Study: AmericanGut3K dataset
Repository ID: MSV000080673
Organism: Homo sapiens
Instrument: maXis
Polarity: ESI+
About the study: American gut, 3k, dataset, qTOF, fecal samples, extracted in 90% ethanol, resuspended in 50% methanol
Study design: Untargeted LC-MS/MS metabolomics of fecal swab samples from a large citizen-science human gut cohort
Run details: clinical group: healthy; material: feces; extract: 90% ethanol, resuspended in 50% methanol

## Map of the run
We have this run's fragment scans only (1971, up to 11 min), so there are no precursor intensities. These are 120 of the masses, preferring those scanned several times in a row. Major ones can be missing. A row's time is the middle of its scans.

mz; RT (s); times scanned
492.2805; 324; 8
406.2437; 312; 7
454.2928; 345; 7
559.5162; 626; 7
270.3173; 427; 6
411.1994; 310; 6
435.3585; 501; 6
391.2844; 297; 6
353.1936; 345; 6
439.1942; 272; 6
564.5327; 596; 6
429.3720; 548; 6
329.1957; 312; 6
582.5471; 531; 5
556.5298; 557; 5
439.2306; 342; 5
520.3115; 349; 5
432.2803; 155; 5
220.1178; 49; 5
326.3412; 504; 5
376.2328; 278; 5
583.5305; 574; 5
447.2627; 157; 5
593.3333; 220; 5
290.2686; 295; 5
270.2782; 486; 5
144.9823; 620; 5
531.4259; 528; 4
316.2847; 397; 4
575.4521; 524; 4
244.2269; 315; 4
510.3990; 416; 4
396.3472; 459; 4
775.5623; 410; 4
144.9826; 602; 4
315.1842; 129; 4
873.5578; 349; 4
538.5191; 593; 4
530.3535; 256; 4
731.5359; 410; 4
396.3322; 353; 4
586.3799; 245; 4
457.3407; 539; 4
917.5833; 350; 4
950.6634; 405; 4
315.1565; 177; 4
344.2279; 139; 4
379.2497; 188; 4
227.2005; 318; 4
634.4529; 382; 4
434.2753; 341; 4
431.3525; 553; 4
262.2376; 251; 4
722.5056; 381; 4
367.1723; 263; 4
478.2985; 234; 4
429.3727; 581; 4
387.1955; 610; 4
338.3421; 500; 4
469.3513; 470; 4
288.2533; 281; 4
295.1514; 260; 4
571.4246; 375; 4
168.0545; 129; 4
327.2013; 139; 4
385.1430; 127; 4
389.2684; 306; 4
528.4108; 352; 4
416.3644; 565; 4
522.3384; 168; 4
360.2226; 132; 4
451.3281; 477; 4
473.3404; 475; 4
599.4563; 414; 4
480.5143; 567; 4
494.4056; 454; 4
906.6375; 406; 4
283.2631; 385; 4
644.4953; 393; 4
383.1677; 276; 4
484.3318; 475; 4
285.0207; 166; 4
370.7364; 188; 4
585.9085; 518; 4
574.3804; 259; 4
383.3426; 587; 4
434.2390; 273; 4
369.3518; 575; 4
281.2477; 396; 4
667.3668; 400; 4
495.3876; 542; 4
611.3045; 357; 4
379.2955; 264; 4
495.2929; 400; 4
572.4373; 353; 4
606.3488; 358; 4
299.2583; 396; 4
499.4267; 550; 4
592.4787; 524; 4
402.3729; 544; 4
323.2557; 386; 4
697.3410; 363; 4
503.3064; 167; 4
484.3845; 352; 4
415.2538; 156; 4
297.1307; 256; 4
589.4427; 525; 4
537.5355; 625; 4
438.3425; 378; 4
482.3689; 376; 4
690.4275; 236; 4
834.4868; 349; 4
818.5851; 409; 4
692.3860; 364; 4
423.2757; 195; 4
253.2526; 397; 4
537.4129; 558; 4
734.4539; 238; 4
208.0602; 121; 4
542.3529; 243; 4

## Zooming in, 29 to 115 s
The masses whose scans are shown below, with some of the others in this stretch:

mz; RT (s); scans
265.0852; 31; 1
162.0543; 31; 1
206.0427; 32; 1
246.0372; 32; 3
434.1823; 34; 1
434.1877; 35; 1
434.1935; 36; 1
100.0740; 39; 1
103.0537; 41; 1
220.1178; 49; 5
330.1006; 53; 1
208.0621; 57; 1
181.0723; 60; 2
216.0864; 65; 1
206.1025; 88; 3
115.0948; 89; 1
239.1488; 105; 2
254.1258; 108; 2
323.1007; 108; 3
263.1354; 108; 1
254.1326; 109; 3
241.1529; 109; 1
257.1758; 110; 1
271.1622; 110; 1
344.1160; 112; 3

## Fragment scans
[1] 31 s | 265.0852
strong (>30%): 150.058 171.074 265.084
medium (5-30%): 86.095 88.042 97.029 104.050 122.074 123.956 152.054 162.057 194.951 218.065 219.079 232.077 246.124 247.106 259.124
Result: Ion C9H17N2O5S+, likely [M+H]+ of C9H16N2O5S; structure open.

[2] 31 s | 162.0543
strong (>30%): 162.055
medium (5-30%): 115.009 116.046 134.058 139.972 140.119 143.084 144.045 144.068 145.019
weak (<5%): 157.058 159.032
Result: Composition C9H8NO2+; not identified further.

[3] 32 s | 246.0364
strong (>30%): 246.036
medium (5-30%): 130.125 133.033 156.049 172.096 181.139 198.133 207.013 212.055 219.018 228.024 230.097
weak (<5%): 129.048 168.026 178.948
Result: Composition C10H9NNaO5+; not identified further. This ion alone may not settle the call.

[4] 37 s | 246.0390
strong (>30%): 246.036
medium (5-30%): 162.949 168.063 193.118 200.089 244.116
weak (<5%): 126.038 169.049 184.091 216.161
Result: Best ion formula, uncertain: C10H9NNaO5+. This ion alone may not settle the call.

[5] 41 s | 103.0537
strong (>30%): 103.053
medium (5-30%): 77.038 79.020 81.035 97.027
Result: Best ion formula, uncertain: C8H7+.

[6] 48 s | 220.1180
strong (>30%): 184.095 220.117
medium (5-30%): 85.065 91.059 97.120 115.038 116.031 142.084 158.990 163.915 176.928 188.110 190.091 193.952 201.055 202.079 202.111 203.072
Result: Composition C9H18NO5+; not identified further.

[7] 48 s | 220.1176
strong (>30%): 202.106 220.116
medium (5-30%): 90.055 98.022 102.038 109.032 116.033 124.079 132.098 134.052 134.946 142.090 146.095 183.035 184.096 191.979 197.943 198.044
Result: Mass differences fit H2O to 202.106, 2 H2O to 184.096. Tentative formulas, best first: C9H18NO5+, score 0.83. Top candidate: [M+H]+ of C9H17NO5. Assuming C9H18NO5+: peaks explained: 202.106 C9H16NO4+, 184.096 C9H14NO3+, 116.033 C4H6NO3+, 90.055 C3H8NO2+. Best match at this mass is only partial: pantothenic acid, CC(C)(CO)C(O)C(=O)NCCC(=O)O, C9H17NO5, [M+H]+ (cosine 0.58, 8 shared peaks).

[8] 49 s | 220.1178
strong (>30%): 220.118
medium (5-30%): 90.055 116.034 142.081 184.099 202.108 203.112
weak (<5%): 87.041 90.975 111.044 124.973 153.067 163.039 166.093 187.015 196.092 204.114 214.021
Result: Composition C9H18NO5+; not identified further. A better scan would help confirm this.

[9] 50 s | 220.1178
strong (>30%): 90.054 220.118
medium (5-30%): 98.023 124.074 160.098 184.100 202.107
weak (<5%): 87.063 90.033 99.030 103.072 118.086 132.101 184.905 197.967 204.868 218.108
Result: Likely pantothenic acid, CC(C)(CO)C(O)C(=O)NCCC(=O)O (C9H17NO5, [M+H]+). Estimated probability 0.87. Likely class: Organooxygen compounds. A better scan would help confirm this.
Candidates for C9H17NO5 [M+H]+, with the chance of each:
  pantothenic acid, CC(C)(CO)C(O)C(=O)NCCC(=O)O, p=87%
  none of these, p=13%
Assigned peaks:
  90.033: C6H4N+
  90.054: C3H8NO2+ loss of C6H10O3
  98.023: C4H4NO2+
  118.086: C5H12NO2+ loss of C4H6O3
  132.101: C6H14NO2+ loss of C3H4O3
  202.107: C9H16NO4+ loss of H2O
  220.118: precursor

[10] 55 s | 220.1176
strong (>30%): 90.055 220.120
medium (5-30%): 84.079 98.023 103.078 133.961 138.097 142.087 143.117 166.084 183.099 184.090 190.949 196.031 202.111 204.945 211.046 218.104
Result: By mass alone: 142.087 C7H12NO2+, 90.055 C3H8NO2+. Formula: undetermined. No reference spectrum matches.

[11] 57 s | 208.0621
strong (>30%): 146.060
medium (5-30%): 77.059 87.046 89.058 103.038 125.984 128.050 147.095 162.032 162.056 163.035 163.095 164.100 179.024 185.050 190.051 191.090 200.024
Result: Mass differences fit H2O to 190.051, CH2O2 to 162.056. By mass alone: 128.050 C9H6N+, 103.038 C4H7O3+, 77.059 C3H9O2+. Formula: undetermined. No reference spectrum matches.

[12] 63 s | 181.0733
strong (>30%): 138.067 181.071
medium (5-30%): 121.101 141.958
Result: Best ion formula, uncertain: C7H9N4O2+. A better scan would help confirm this. Estimated probability 0.69.
Candidates for C7H8N4O2 [M+H]+, with the chance of each:
  Theobromine, Cn1cnc2c1c(=O)[nH]c(=O)n2C, p=42%
  none of these, p=58%
Assigned peaks:
  138.067: C6H8N3O+ loss of HNCO
  181.071: precursor

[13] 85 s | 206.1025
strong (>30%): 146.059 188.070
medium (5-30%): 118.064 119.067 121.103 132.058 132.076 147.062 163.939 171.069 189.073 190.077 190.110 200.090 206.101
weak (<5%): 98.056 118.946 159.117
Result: Best ion formula, uncertain: C8H16NO5+. The call may need more than this one scan. Some main peaks are unassigned, so the spectrum may be mixed.

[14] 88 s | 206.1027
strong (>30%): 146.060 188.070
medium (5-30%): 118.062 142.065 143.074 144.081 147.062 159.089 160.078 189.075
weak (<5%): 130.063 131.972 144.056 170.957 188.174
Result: Formula: undetermined. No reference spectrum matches.

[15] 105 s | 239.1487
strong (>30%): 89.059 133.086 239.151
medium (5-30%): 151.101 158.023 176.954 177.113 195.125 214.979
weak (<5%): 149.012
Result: By mass alone: 89.059 C4H9O2+. Tentative formulas, best first: C10H23O6+, score 0.61. Top candidate: [M+H]+ of C10H22O6. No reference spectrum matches.

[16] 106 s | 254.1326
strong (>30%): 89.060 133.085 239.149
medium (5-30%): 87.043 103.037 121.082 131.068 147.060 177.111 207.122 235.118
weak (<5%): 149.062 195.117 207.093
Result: By mass alone: 89.060 C4H9O2+, 87.043 C4H7O2+. Formula: undetermined. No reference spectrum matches.

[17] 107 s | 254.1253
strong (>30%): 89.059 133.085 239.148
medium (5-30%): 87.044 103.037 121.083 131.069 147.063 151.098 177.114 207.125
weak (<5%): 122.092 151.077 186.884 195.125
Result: By mass alone: 89.059 C4H9O2+, 87.044 C4H7O2+. Formula: undetermined. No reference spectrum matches.

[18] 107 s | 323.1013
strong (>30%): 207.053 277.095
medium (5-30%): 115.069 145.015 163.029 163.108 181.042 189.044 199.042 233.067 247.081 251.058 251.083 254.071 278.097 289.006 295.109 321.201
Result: Best ion formula, uncertain: C18H15N2O4+. A better scan would help confirm this.

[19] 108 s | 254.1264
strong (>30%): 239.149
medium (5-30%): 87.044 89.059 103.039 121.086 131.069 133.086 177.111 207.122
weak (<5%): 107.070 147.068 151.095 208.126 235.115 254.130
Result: By mass alone: 121.086 C5H13O3+, 103.039 C4H7O3+, 89.059 C4H9O2+, 87.044 C4H7O2+. Formula: undetermined. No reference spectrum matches.

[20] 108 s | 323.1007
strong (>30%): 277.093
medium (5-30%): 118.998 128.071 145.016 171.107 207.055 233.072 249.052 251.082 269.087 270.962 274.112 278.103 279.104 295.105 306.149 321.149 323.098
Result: Likely metal adduct ion. Estimated probability 0.51.

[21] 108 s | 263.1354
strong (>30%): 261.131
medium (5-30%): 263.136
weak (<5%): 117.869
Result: Best ion formula, uncertain: C12H20N2NaO3+. This ion alone may not settle the call.

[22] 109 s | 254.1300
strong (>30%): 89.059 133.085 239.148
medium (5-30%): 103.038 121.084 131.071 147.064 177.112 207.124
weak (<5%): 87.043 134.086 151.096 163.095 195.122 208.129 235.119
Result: Formula: undetermined. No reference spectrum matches.

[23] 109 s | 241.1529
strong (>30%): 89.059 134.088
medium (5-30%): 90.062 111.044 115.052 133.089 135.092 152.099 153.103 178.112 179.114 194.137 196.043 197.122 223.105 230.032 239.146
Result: Best ion formula, uncertain: C12H21N2O3+. A better scan would help confirm this. Estimated probability 0.70.
Assigned peaks:
  111.044: C6H7O2+ loss of C6H14N2O

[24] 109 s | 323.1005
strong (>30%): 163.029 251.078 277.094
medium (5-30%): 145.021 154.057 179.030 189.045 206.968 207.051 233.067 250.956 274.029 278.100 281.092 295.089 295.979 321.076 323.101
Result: Likely metal adduct ion. Estimated probability 0.51.

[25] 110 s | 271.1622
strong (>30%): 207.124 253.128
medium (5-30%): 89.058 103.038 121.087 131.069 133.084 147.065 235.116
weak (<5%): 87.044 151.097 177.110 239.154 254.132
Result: By mass alone: 121.087 C5H13O3+, 103.038 C4H7O3+. Formula: undetermined. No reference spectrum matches.

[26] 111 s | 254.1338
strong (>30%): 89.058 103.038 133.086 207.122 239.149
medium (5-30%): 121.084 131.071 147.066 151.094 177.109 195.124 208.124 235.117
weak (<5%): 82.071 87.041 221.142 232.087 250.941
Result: Likely magnesium adduct ion: MgC8H21N3O3Na+. Estimated probability 0.52.

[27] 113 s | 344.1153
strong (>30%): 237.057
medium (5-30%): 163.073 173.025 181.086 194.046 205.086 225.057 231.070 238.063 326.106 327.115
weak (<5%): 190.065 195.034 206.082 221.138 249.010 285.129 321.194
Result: Tentative formulas, best first: C15H22NO6S+, score 0.33. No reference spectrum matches.

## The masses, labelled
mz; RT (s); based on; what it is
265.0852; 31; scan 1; probably C9H16N2O5S [M+H]+
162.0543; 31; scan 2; probably C9H8NO2+
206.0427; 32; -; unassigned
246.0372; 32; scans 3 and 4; probably C10H9NNaO5+
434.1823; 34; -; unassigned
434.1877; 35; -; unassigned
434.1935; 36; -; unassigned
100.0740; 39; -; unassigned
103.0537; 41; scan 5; tentatively C8H7+
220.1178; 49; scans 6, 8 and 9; likely pantothenic acid, C9H17NO5 [M+H]+
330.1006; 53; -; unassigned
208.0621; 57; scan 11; unassigned
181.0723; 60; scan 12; tentatively C7H9N4O2+
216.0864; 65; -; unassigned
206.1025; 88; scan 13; tentatively C8H16NO5+ (the spectrum may be mixed)
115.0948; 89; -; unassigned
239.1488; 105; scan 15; unassigned
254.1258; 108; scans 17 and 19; unassigned
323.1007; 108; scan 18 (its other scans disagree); tentatively C18H15N2O4+
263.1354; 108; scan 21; tentatively C12H20N2NaO3+
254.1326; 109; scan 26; probably a magnesium adduct ion
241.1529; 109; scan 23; tentatively C12H21N2O3+
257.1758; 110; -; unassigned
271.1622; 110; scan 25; unassigned
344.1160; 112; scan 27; unassigned